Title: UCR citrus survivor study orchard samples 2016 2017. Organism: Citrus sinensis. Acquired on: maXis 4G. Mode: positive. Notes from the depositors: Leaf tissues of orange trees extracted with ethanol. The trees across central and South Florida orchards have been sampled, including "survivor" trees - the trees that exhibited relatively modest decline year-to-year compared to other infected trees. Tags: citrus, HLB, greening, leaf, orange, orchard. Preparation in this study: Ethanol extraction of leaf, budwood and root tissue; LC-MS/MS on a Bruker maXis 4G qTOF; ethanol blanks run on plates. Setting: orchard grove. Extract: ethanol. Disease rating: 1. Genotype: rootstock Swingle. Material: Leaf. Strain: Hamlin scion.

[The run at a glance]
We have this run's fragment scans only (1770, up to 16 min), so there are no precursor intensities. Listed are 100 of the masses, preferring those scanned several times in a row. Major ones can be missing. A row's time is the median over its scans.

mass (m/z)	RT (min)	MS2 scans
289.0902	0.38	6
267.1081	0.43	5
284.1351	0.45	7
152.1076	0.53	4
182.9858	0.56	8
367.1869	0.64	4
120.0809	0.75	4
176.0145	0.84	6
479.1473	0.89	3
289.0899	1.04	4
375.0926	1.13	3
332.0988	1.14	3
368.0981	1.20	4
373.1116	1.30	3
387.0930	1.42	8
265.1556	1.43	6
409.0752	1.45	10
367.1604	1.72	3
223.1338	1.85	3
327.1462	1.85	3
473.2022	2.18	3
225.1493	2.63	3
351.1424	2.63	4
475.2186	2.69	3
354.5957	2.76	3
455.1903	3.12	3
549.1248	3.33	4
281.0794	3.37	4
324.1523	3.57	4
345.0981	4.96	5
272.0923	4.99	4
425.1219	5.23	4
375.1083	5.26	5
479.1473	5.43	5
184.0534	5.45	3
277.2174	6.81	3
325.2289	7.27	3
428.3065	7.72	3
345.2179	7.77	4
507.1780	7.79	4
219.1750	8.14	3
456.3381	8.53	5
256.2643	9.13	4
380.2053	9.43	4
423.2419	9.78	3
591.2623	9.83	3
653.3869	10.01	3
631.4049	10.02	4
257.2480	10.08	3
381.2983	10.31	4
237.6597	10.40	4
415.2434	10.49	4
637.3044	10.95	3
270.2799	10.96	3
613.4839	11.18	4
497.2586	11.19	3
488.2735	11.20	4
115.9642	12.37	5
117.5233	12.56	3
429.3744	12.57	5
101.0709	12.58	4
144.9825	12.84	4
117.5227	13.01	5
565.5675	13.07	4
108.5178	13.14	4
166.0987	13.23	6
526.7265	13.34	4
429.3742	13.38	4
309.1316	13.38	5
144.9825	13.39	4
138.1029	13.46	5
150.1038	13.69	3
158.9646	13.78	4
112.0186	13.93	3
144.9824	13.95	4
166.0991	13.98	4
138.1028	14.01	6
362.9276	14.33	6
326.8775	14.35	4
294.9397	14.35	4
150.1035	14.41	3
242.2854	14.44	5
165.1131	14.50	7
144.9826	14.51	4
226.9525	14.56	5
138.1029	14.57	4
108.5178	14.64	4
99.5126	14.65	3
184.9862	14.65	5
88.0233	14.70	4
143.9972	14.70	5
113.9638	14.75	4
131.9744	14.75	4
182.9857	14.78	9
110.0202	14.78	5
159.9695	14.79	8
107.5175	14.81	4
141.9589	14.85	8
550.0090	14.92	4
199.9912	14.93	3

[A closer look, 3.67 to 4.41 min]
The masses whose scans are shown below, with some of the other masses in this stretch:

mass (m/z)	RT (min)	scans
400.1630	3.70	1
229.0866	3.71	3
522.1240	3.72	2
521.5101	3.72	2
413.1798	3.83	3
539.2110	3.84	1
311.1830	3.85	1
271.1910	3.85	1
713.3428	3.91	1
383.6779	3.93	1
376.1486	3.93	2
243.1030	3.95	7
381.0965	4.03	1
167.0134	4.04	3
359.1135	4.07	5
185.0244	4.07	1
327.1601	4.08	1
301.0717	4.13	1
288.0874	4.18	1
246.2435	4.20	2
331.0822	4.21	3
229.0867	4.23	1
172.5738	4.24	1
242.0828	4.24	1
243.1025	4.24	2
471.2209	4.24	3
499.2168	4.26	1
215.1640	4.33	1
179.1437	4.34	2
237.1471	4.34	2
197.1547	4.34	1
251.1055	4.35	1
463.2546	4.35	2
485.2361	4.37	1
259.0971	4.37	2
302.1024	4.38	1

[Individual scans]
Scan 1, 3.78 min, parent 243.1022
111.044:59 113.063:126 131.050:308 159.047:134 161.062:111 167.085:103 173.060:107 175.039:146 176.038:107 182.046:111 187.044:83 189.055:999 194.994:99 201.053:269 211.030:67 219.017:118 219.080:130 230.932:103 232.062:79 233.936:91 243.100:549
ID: Composition C15H15O3+; not identified further.
Peaks:
  m/z 111.044 C6H7O2+
  m/z 131.050 C9H7O+
  m/z 167.085 C13H11+ (C2H4O3 lost)
  m/z 173.060 C11H9O2+ (C4H6O lost)
  m/z 175.039 C10H7O3+ (C5H8 lost)
  m/z 189.055 C11H9O3+ (C4H6 lost)
  m/z 201.053 C12H9O3+ (C3H6 lost)
  m/z 243.100 precursor

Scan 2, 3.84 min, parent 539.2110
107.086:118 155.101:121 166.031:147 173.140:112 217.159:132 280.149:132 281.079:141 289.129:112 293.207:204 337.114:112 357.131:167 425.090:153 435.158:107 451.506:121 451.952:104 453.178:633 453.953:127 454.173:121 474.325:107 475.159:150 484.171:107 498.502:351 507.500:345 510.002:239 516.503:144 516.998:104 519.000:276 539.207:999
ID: Best ion formula, uncertain: C24H36NaO12+. Another ion of the same compound would help confirm this.

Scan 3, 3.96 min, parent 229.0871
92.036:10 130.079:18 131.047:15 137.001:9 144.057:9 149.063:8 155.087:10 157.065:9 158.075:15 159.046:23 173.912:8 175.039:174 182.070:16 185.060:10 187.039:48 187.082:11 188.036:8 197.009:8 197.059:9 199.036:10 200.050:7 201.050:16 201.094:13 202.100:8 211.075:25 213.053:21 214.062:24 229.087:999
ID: Likely formula C14H12O3 ([M+H]+, ion C14H13O3+).
Peaks:
  m/z 157.065 C11H9O+ (C3H4O2 lost)
  m/z 175.039 C10H7O3+ (C4H6 lost)
  m/z 185.060 C12H9O2+ (C2H4O lost)
  m/z 187.039 C11H7O3+ (C3H6 lost)
  m/z 197.059 C13H9O2+ (CH4O lost)
  m/z 211.075 C14H11O2+ (H2O lost)
  m/z 213.053 C13H9O3+ (CH4 lost)
  m/z 229.087 precursor
Ranked candidates for C14H12O3 [M+H]+:
  Seselin, CC1(C)C=Cc2c(ccc3ccc(=O)oc23)O1 (0.18)
  Xanthyletin, CC1(C)C=Cc2cc3ccc(=O)oc3cc2O1 (0.11)
  not listed (0.71)

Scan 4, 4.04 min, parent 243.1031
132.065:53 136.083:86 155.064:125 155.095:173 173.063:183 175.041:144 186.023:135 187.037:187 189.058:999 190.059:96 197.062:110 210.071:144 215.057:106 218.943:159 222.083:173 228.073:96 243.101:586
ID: Best ion formula, uncertain: C15H15O3+. This scan alone may not settle the call. Much of the strong signal is not assigned to this ion.

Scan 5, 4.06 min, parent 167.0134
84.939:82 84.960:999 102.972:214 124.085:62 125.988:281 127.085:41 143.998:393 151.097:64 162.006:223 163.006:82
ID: Likely inorganic or metal-containing ion.

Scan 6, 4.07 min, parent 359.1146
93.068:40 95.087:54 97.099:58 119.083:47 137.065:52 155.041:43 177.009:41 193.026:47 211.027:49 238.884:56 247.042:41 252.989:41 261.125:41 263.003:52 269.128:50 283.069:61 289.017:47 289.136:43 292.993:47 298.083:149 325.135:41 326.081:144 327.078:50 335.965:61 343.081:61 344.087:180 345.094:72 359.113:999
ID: Composition C19H19O7+; not identified further. This scan alone may not settle the call.

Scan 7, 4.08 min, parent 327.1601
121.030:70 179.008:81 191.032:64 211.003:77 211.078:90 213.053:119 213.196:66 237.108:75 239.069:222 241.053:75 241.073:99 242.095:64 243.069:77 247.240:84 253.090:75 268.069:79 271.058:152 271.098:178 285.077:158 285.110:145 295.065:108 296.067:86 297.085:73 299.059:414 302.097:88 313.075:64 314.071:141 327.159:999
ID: Composition C20H23O4+; not identified further. This scan alone may not settle the call.

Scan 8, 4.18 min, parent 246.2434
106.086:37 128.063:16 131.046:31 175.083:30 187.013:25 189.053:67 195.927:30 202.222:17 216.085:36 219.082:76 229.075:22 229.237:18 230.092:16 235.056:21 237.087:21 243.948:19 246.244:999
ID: Composition C14H32NO2+; not identified further. This scan alone may not settle the call.

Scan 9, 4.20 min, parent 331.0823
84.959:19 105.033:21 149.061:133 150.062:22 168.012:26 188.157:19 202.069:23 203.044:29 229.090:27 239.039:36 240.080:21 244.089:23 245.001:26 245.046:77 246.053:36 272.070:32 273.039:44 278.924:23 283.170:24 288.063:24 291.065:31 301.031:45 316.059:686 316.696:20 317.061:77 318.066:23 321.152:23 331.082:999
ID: Best ion formula, uncertain: C17H15O7+. Likely class: Flavonoids.
Peaks:
  m/z 245.046 C13H9O5+ (C4H6O2 lost)
  m/z 273.039 C14H9O6+ (C3H6O lost)
  m/z 331.082 precursor

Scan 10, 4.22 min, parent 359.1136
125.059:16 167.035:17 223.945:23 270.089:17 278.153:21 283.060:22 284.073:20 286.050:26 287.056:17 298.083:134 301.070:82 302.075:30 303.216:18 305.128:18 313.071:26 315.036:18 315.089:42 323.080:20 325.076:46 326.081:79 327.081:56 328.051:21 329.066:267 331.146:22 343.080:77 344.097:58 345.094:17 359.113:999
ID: Likely formula C19H18O7 ([M+H]+, ion C19H19O7+). Likely class: Flavonoids.
Peaks:
  m/z 125.059 C7H9O2+
  m/z 167.035 C8H7O4+
  m/z 283.060 C16H11O5+ (C3H8O2 lost)
  m/z 287.056 C15H11O6+ (C4H8O lost)
  m/z 301.070 C16H13O6+ (C3H6O lost)
  m/z 313.071 C17H13O6+ (C2H6O lost)
  m/z 329.066 C17H13O7+ (C2H6 lost)
  m/z 343.080 C18H15O7+ (CH4 lost)
  m/z 345.094 C18H17O7+ (CH2 lost)
  m/z 359.113 precursor

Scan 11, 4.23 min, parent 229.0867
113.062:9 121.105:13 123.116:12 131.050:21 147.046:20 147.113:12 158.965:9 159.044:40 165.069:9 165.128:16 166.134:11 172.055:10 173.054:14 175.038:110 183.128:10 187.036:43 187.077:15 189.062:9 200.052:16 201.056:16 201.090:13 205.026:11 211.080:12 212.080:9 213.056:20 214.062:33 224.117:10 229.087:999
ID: Composition C14H13O3+; not identified further.
Peaks:
  m/z 131.050 C9H7O+ (C5H6O2 lost)
  m/z 159.044 C10H7O2+ (C4H6O lost)
  m/z 165.069 C13H9+ (CH2O2 + H2O lost)
  m/z 175.038 C10H7O3+ (C4H6 lost)
  m/z 201.056 C12H9O3+ (C2H4 lost)
  m/z 201.090 C13H13O2+ (CO lost)
  m/z 213.056 C13H9O3+ (CH4 lost)
  m/z 229.087 precursor

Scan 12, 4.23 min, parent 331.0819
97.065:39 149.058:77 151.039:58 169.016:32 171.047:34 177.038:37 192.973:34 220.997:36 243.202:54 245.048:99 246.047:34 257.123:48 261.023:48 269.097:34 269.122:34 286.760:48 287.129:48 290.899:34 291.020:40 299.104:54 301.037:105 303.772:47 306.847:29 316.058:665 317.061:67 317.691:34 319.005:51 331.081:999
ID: Composition C17H15O7+; not identified further. Likely class: Flavonoids.
Peaks:
  m/z 97.065 C6H9O+
  m/z 149.058 C9H9O2+
  m/z 151.039 C8H7O3+
  m/z 177.038 C6H9O6+
  m/z 331.081 precursor

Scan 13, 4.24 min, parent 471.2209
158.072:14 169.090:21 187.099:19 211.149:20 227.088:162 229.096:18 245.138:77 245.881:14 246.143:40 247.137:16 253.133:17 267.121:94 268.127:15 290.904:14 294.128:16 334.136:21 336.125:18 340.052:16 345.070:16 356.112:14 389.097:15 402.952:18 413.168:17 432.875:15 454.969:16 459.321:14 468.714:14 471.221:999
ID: Best ion formula, uncertain: C21H36NaO10+. This scan alone may not settle the call.
Peaks:
  m/z 211.149 C16H19+
  m/z 227.088 C9H16NaO5+
  m/z 245.138 C12H21O5+
  m/z 471.221 precursor

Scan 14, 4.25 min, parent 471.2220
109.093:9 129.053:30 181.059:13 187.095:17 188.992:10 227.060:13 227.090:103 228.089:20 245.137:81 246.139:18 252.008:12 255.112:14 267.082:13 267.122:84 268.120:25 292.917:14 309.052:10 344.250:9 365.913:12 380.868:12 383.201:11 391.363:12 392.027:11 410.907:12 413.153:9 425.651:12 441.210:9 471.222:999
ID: Best ion formula, uncertain: C21H36NaO10+. This scan alone may not settle the call.
Peaks:
  m/z 267.082 C11H16NaO6+
  m/z 383.201 C18H32NaO7+ (C3H4O3 lost)
  m/z 441.210 C20H34NaO9+ (CH2O lost)
  m/z 471.222 precursor

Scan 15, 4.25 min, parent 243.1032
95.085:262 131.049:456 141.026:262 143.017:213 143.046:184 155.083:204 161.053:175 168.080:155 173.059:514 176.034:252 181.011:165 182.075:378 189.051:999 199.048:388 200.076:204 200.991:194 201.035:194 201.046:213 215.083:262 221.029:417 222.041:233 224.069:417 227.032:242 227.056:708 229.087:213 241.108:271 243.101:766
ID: Composition C15H15O3+; not identified further. This scan alone may not settle the call.

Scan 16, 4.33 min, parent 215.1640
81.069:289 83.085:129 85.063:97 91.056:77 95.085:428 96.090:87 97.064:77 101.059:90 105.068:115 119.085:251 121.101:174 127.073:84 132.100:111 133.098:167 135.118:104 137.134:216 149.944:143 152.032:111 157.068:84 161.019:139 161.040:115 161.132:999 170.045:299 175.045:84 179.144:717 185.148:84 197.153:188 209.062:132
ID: Composition C12H23O3+; not identified further.
Peaks:
  m/z 81.069 C6H9+
  m/z 83.085 C6H11+
  m/z 85.063 C5H9O+
  m/z 91.056 C7H7+
  m/z 95.085 C7H11+
  m/z 97.064 C6H9O+
  m/z 101.059 C5H9O2+
  m/z 119.085 C9H11+
  m/z 121.101 C9H13+
  m/z 135.118 C10H15+
  m/z 161.132 C12H17+ (3 H2O lost)
  m/z 179.144 C12H19O+ (2 H2O lost)
  m/z 197.153 C12H21O2+ (H2O lost)

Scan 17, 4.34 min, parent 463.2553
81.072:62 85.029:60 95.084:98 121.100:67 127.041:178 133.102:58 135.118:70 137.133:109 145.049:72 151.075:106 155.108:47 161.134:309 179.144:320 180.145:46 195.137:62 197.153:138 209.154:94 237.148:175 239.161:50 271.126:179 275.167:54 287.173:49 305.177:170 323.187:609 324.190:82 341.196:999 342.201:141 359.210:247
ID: Small ions: 137.133 C10H17+, 135.118 C10H15+, 133.102 C10H13+, 85.029 C4H5O2+.

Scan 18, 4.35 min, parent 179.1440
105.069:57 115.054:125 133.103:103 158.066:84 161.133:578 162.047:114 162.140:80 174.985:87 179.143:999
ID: Likely formula C12H18O ([M+H]+, ion C12H19O+).
Peaks:
  m/z 105.069 C8H9+ (C4H10O lost)
  m/z 161.133 C12H17+ (H2O lost)
  m/z 179.143 precursor

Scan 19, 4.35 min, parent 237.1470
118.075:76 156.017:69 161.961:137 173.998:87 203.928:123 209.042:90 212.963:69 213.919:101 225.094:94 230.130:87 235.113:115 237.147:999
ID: Composition C12H22NaO3+; not identified further. Another ion of the same compound would help confirm this.

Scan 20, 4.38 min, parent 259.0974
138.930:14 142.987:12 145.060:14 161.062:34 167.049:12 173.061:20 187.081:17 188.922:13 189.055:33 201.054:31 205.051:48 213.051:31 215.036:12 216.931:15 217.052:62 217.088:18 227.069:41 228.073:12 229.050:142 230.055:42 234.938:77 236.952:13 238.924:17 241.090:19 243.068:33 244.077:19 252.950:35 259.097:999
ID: Composition C15H15O4+; not identified further. This scan alone may not settle the call.

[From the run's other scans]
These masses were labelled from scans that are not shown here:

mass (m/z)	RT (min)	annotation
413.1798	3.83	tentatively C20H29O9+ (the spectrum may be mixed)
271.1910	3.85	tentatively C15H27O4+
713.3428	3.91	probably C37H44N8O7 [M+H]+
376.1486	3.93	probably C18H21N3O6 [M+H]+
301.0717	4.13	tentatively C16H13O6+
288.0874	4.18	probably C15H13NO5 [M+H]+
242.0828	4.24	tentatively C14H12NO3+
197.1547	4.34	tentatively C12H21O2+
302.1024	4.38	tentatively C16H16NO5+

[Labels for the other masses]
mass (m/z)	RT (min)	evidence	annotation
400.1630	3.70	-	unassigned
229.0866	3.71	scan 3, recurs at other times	probably C14H12O3 [M+H]+ (perhaps background, or a peak's tail)
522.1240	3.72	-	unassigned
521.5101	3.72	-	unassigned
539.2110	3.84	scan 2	tentatively C24H36NaO12+
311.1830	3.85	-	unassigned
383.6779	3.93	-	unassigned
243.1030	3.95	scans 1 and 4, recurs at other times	C15H15O3+ (perhaps background, or a peak's tail)
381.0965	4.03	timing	probably [M+Na]+ of the molecule that gives 359.1135 (C19H18O7)
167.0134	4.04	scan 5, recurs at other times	probably an inorganic or metal-containing ion (perhaps background, or a peak's tail)
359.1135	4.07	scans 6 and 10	probably C19H18O7 [M+H]+
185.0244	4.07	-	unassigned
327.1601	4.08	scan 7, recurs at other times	probably C20H23O4+ (perhaps background, or a peak's tail)
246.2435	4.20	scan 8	probably C14H32NO2+
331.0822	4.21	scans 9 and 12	tentatively C17H15O7+
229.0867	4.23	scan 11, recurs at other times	C14H13O3+ (perhaps background, or a peak's tail)
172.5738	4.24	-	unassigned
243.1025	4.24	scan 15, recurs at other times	probably C15H15O3+ (perhaps background, or a peak's tail)
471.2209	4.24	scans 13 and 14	tentatively C21H36NaO10+
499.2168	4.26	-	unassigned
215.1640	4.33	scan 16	C12H23O3+
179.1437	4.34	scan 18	probably C12H18O [M+H]+
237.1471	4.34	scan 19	probably C12H22NaO3+
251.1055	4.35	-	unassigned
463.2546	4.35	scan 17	unassigned
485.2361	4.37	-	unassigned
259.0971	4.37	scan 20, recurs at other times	probably C15H15O4+ (perhaps background, or a peak's tail)

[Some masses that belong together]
- At 4.07 min, 2 masses probably come from one molecule, C19H18O7: 359.1135 [M+H]+ and 381.0965 [M+Na]+.